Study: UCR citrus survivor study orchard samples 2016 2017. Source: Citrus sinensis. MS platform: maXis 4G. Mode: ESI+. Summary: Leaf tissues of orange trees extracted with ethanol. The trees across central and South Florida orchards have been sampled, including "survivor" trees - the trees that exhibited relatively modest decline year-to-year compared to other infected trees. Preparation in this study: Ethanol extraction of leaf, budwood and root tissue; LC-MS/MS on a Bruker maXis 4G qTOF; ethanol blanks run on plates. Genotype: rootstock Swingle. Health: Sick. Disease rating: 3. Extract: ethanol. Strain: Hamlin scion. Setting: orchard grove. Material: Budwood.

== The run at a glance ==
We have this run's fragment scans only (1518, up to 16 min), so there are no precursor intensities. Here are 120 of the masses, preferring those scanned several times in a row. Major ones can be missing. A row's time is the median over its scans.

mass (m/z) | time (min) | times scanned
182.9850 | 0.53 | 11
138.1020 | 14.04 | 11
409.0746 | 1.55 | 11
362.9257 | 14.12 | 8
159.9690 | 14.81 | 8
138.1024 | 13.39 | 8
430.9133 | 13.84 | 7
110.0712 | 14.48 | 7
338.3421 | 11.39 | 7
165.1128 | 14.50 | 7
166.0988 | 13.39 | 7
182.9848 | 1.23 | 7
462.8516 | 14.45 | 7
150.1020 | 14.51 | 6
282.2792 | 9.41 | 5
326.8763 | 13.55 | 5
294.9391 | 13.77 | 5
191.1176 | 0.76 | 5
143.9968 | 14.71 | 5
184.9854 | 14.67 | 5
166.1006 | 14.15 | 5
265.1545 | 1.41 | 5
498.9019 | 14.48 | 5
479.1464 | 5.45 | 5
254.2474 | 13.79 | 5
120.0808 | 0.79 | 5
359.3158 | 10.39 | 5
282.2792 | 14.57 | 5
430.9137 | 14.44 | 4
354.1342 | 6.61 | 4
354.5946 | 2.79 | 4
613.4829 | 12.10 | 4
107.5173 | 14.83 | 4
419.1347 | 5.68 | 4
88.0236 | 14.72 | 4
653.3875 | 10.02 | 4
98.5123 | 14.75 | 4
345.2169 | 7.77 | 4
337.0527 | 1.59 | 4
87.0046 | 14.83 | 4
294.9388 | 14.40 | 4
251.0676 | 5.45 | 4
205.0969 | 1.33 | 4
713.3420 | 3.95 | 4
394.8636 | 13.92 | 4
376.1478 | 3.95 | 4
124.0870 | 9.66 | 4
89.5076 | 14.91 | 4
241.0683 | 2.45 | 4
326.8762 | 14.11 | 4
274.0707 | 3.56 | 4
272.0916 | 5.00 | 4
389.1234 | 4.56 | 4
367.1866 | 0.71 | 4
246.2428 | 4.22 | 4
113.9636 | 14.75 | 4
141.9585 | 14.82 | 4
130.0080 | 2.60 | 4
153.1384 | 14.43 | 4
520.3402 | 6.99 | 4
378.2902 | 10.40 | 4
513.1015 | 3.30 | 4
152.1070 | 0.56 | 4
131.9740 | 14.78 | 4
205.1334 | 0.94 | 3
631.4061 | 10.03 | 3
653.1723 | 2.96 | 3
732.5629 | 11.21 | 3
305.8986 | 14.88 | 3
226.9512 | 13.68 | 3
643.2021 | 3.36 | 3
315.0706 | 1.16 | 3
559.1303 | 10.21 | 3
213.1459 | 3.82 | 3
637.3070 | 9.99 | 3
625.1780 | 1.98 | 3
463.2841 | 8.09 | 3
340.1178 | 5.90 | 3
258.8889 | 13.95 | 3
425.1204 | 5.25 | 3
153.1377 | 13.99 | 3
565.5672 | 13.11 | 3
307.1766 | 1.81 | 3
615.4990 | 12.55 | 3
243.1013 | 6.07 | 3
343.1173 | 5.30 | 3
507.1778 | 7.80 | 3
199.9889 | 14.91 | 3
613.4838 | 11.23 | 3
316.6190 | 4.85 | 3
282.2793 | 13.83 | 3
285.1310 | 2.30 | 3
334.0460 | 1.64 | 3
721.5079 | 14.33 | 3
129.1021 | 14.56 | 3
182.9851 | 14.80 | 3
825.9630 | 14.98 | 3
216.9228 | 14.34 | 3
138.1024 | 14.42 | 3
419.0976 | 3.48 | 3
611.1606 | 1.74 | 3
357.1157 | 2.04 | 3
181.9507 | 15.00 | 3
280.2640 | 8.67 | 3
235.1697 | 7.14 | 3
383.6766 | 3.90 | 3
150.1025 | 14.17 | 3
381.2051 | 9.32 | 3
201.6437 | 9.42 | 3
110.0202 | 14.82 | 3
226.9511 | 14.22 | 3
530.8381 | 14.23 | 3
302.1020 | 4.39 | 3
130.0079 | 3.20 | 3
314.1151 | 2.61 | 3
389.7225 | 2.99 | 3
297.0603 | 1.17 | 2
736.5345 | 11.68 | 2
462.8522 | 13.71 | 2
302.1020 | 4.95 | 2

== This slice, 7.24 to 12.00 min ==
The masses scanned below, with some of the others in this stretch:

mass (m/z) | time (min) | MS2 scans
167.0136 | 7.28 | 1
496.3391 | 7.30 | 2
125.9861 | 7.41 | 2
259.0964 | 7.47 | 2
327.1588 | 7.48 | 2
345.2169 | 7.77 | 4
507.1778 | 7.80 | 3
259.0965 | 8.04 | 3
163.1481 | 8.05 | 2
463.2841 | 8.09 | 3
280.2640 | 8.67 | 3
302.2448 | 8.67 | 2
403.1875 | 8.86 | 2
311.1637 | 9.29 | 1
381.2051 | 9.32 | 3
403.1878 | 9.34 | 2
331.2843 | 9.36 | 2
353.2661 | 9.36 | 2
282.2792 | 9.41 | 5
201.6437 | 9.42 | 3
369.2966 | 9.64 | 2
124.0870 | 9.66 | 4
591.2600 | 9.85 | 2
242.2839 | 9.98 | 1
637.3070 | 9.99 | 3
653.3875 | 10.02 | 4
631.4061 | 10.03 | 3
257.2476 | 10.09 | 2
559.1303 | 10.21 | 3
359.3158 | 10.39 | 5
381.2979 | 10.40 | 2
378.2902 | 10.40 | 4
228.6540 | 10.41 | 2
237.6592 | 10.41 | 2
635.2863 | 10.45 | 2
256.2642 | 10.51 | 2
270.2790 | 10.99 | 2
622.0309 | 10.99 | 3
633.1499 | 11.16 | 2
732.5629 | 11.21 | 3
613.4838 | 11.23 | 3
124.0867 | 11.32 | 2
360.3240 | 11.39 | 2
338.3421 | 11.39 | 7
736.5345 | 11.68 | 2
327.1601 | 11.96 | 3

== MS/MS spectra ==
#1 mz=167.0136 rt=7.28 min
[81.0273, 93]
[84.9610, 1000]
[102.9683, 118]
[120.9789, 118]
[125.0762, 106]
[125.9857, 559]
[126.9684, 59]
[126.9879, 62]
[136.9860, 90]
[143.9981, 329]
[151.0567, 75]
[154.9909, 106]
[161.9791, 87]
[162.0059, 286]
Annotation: Reads as manganese adduct ion (MnC6H10NO+). (p = 0.63)

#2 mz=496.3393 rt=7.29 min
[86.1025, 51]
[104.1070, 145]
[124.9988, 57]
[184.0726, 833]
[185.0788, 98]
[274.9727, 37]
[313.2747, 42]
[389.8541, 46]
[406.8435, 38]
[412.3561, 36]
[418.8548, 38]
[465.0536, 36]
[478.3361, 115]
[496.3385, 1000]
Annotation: [M+H]+ of LPC 16:0, C24H50NO7P (rule-based lipid annotation).
Peak assignments: 496.3385 precursor | 313.2747 C19H37O3+ | 184.0726 C5H15NO4P+ | 124.9988 C2H6O4P+ | 104.1070 C5H14NO+

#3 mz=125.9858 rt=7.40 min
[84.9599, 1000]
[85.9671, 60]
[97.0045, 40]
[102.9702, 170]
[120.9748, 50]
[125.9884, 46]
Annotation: Reads as calcium adduct ion (CaC3H4NO2+). A better scan would help confirm this. (p = 0.88)

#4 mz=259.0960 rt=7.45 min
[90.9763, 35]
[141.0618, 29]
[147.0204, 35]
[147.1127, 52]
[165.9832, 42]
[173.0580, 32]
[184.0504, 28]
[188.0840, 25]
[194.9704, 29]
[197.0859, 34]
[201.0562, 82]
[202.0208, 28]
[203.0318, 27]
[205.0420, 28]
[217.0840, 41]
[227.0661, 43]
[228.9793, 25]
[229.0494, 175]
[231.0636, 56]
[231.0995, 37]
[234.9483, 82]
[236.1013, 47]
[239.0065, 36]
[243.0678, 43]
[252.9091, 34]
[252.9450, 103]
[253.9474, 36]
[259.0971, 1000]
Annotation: Best ion formula, uncertain: C15H15O4+.

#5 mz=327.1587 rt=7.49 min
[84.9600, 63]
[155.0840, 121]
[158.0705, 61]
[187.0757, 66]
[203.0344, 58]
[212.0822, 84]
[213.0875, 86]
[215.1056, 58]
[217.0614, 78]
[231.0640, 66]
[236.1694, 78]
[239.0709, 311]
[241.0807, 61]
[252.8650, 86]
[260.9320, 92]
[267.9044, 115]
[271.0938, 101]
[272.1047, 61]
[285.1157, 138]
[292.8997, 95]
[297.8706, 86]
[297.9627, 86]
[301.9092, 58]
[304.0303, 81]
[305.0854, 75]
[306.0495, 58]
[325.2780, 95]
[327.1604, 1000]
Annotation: Best ion formula, uncertain: C20H23O4+.

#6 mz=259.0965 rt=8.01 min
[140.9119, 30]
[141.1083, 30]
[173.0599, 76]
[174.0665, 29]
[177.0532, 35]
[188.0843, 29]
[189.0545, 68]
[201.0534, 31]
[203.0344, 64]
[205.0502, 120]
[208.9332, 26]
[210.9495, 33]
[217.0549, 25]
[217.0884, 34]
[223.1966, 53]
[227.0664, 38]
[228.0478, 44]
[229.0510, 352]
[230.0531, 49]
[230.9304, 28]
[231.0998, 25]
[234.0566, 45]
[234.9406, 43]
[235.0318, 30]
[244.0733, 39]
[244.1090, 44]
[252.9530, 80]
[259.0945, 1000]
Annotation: Ion formula C15H15O4+; adduct and structure open. (p = 0.99).
Peak assignments: 259.0945 precursor | 231.0998 C14H15O3+ (CO lost) | 229.0510 C13H9O4+ (C2H6 lost) | 205.0502 C11H9O4+ (C4H6 lost) | 203.0344 C11H7O4+ (C4H8 lost) | 201.0534 C12H9O3+ (C3H6O lost) | 189.0545 C11H9O3+ (C4H6O lost) | 177.0532 C10H9O3+ (C5H6O lost) | 173.0599 C11H9O2+ (C4H6O2 lost)
Candidates for C15H14O4 [M+H]+, with the chance of each: 5-Methoxyseselin, COc1cc2c(c3oc(=O)ccc13)C=CC(C)(C)O2, p=0.07 | Xanthoxyletin, COc1c2c(cc3oc(=O)ccc13)OC(C)(C)C=C2, p=0.05 | 4-methoxy-8,8-dimethylpyrano[2,3-f]chromen-2-one, COc1cc(=O)oc2c3c(ccc12)OC(C)(C)C=C3, p=0.04 | something else, p=0.84

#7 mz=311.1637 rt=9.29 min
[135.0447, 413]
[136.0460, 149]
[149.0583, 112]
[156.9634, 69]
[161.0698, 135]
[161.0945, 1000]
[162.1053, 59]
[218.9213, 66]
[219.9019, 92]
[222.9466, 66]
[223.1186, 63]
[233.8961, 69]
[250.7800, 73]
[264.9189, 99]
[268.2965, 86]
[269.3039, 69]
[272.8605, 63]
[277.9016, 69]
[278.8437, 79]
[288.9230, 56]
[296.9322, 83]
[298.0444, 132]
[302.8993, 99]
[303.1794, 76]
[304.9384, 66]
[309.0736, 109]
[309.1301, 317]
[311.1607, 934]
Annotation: [M+H]+ of C20H22O3; best candidate, uncertain: Avobenzone, COc1ccc(C(=O)CC(=O)c2ccc(C(C)(C)C)cc2)cc1. (p = 0.57).
Peak assignments: 311.1607 precursor | 161.0945 C11H13O+ | 149.0583 C9H9O2+ | 135.0447 C8H7O2+
Candidates for C20H22O3 [M+H]+, with the chance of each: Avobenzone, COc1ccc(C(=O)CC(=O)c2ccc(C(C)(C)C)cc2)cc1, p=0.57 | COc1ccc(C(O)=CC(=O)c2ccc(C(C)(C)C)cc2)cc1, p=0.04 | something else, p=0.39

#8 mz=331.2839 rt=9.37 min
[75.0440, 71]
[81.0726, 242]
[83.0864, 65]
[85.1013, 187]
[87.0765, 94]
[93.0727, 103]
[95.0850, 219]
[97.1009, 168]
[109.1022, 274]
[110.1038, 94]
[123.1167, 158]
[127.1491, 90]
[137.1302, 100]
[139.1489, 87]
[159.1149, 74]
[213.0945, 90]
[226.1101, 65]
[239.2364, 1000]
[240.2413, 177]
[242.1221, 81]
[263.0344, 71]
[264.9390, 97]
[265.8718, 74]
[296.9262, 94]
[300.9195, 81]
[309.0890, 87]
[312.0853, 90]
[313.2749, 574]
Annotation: Ion formula C19H39O4+; adduct and structure open. (p = 1.00).
Peak assignments: 313.2749 C19H37O3+ (H2O lost) | 239.2364 C16H31O+ (C3H8O3 lost) | 139.1489 C10H19+ | 127.1491 C9H19+ | 123.1167 C9H15+ | 109.1022 C8H13+ | 97.1009 C7H13+ | 95.0850 C7H11+ | 85.1013 C6H13+ | 83.0864 C6H11+ | 75.0440 C3H7O2+

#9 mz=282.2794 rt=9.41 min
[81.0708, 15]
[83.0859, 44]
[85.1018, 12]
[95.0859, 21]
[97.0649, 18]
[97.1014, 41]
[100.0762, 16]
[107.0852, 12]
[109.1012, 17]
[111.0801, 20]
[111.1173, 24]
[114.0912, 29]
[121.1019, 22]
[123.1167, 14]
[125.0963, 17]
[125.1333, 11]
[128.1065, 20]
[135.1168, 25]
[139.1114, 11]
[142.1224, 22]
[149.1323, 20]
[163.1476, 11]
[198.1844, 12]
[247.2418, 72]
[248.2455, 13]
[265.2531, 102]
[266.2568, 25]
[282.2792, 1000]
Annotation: Ion formula C18H36NO+; adduct and structure open. (p = 0.98).
Peak assignments: 282.2792 precursor | 265.2531 C18H33O+ (NH3 lost) | 247.2418 C18H31+ (H2O + NH3 lost) | 198.1844 C12H24NO+ (C6H12 lost) | 149.1323 C11H17+ | 142.1224 C8H16NO+ | 139.1114 C9H15O+ | 135.1168 C10H15+ | 128.1065 C7H14NO+ | 125.1333 C9H17+ | 125.0963 C8H13O+ | 123.1167 C9H15+ | 121.1019 C9H13+ | 114.0912 C6H12NO+ | 111.1173 C8H15+ | 111.0801 C7H11O+ | 109.1012 C8H13+ | 107.0852 C8H11+ | 100.0762 C5H10NO+ | 97.1014 C7H13+ | 97.0649 C6H9O+ | 95.0859 C7H11+ | 85.1018 C6H13+ | 83.0859 C6H11+ | 81.0708 C6H9+

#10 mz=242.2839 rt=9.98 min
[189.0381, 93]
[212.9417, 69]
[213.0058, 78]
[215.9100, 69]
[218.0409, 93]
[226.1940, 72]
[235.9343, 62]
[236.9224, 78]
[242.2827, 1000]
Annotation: Best ion formula, uncertain: C16H36N+.

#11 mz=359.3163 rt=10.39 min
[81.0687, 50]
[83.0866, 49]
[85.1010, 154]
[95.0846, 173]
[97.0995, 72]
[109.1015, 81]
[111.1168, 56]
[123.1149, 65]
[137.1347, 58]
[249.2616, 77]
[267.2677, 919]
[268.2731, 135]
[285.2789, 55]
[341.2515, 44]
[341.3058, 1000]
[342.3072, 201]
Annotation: Ion formula C21H43O4+; adduct and structure open. (p = 1.00).
Peak assignments: 341.3058 C21H41O3+ (H2O lost) | 285.2789 C18H37O2+ (C3H6O2 lost) | 267.2677 C18H35O+ (C3H8O3 lost) | 111.1168 C8H15+ | 109.1015 C8H13+ | 95.0846 C7H11+ | 85.1010 C6H13+ | 83.0866 C6H11+ | 81.0687 C6H9+

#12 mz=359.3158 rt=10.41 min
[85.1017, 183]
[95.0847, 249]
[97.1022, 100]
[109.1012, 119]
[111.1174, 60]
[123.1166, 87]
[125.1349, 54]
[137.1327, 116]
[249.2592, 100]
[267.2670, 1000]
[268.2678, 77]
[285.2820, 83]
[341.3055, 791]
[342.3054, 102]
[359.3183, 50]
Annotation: Ion formula C21H43O4+; adduct and structure open. (p = 1.00). Class: Glycerolipids.
Peak assignments: 359.3183 precursor | 341.3055 C21H41O3+ (H2O lost) | 267.2670 C18H35O+ (C3H8O3 lost) | 249.2592 C18H33+ | 137.1327 C10H17+ | 123.1166 C9H15+ | 111.1174 C8H15+ | 109.1012 C8H13+ | 97.1022 C7H13+ | 95.0847 C7H11+ | 85.1017 C6H13+

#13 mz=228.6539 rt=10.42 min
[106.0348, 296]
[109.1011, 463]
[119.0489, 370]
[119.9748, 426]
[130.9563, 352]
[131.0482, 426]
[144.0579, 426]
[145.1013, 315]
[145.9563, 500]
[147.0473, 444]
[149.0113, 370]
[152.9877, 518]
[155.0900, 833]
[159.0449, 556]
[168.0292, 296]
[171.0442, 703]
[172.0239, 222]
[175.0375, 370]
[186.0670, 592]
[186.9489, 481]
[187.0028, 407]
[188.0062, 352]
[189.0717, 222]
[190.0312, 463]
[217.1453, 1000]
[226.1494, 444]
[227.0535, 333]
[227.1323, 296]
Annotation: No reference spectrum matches. No confident formula.

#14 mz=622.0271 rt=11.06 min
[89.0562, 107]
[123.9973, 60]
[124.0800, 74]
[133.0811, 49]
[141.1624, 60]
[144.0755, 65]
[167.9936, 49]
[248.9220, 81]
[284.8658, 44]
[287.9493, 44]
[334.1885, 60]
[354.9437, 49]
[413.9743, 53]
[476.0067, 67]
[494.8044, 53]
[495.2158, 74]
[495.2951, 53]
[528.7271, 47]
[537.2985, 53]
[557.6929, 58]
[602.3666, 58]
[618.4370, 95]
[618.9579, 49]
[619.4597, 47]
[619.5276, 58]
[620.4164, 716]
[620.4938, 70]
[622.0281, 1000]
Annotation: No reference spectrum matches. No confident formula.

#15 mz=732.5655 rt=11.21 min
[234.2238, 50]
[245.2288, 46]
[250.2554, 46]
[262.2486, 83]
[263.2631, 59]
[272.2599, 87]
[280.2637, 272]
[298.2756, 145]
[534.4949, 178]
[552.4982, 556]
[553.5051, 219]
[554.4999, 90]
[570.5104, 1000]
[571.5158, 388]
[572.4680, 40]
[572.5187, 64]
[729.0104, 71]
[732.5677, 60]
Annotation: Ion C40H78NO10+, likely [M+H]+ of C40H77NO10; structure open. (p = 0.95).
Peak assignments: 732.5677 precursor | 570.5104 C34H68NO5+ | 552.4982 C34H66NO4+ | 298.2756 C18H36NO2+ | 280.2637 C18H34NO+ | 272.2599 C16H34NO2+

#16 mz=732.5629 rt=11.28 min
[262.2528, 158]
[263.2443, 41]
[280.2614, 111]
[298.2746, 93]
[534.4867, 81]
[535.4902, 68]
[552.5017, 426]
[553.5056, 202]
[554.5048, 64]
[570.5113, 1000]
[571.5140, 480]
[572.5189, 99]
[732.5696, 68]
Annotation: Ion C40H78NO10+, likely [M+H]+ of C40H77NO10; structure open. (p = 0.97).
Peak assignments: 732.5696 precursor | 570.5113 C34H68NO5+ | 552.5017 C34H66NO4+ | 535.4902 C38H63O+ | 534.4867 C34H64NO3+ | 298.2746 C18H36NO2+ | 280.2614 C18H34NO+ | 262.2528 C18H32N+

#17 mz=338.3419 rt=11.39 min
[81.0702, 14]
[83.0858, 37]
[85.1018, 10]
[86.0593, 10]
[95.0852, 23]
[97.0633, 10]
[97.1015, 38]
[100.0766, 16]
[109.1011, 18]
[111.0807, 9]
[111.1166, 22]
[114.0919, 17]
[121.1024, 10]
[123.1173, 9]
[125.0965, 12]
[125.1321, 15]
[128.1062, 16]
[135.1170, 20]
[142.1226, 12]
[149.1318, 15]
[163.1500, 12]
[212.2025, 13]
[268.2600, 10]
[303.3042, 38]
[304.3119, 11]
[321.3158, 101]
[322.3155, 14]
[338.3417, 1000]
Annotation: [M+H]+ of FA 22:1 amide, C22H43NO; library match, given at the level the spectrum supports. The chain is known only by its carbons and double bonds.
Peak assignments: 338.3417 precursor | 321.3158 C22H41O+ (NH3 lost) | 303.3042 C22H39+ (H2O + NH3 lost) | 212.2025 C13H26NO+ | 149.1318 C11H17+ | 142.1226 C8H16NO+ | 135.1170 C10H15+ | 128.1062 C7H14NO+ | 125.1321 C9H17+ | 125.0965 C8H13O+ | 123.1173 C9H15+ | 121.1024 C9H13+ | 114.0919 C6H12NO+ | 111.1166 C8H15+ | 111.0807 C7H11O+ | 109.1011 C8H13+ | 100.0766 C5H10NO+ | 97.1015 C7H13+ | 97.0633 C6H9O+ | 95.0852 C7H11+ | 86.0593 C4H8NO+ | 85.1018 C6H13+ | 83.0858 C6H11+ | 81.0702 C6H9+

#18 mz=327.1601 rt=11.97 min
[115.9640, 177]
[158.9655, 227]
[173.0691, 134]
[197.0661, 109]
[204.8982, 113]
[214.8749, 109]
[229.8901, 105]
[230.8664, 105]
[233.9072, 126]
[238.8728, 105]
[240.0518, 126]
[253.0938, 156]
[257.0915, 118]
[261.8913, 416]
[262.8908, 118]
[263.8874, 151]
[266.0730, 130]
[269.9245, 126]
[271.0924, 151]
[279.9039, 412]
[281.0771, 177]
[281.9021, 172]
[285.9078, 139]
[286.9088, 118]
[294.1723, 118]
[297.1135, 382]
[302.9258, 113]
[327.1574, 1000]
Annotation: Best ion formula, uncertain: C20H23O4+. A better scan would help confirm this. Much of the strong signal is not assigned to this ion.

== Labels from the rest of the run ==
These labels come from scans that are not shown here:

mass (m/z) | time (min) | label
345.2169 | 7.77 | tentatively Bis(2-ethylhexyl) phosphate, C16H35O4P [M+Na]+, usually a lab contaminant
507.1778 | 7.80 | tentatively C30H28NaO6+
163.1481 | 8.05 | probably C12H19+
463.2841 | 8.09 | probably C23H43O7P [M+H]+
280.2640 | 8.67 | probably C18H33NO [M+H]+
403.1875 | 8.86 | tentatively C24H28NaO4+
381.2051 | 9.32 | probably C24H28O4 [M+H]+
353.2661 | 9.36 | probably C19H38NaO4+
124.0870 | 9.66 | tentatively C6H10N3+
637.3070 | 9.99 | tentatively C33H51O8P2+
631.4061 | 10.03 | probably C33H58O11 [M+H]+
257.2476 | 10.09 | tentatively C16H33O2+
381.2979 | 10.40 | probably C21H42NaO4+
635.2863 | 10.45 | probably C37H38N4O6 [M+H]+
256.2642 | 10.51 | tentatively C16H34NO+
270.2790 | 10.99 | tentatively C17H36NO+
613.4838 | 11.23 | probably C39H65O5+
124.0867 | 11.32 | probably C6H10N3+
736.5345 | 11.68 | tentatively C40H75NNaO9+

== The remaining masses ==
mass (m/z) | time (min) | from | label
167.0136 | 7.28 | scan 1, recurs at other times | probably a manganese adduct ion (perhaps background, or a peak's tail)
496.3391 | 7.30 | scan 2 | LPC 16:0, C24H50NO7P [M+H]+
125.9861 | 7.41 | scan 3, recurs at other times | probably a calcium adduct ion (perhaps background, or a peak's tail)
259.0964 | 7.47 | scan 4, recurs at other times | tentatively C15H15O4+ (perhaps background, or a peak's tail)
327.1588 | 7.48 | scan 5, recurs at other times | tentatively C20H23O4+ (perhaps background, or a peak's tail)
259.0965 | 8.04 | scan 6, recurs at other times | C15H15O4+ (perhaps background, or a peak's tail)
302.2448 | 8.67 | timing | probably [M+Na]+ of the molecule that gives 280.2640 (C18H33NO)
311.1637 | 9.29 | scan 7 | tentatively Avobenzone, C20H22O3 [M+H]+
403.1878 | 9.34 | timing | probably [M+Na]+ of the molecule that gives 381.2051 (C24H28O4)
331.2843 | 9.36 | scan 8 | C19H39O4+
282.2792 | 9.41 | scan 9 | C18H36NO+
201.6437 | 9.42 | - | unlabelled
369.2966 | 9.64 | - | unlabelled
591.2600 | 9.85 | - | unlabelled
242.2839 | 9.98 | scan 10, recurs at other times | tentatively C16H36N+ (perhaps background, or a peak's tail)
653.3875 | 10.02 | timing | probably [M+Na]+ of the molecule that gives 631.4061 (C33H58O11)
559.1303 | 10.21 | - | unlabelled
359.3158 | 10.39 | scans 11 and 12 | C21H43O4+
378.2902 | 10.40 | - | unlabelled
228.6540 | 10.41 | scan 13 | unlabelled
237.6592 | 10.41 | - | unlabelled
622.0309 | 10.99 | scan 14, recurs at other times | unlabelled (perhaps background, or a peak's tail)
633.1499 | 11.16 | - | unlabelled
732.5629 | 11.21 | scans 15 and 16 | probably C40H77NO10 [M+H]+
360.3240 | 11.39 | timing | probably [M+Na]+ of the molecule that gives 338.3421 (putatively FA 22:1 amide), usually a lab contaminant
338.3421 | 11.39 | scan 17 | putatively FA 22:1 amide, C22H43NO [M+H]+, usually a lab contaminant
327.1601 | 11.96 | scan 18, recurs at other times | tentatively C20H23O4+ (the spectrum may be mixed) (perhaps background, or a peak's tail)

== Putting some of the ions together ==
- At 8.67 min, 2 masses probably come from one molecule, C18H33NO: 280.2640 [M+H]+ and 302.2448 [M+Na]+.
- At 9.32 min, 2 masses probably come from one molecule, C24H28O4: 381.2051 [M+H]+ and 403.1878 [M+Na]+.
- At 10.03 min, 2 masses probably come from one molecule, C33H58O11: 631.4061 [M+H]+ and 653.3875 [M+Na]+.
- At 11.39 min, 2 masses probably come from one molecule, putatively FA 22:1 amide (C22H43NO), usually a lab contaminant: 338.3421 [M+H]+ and 360.3240 [M+Na]+.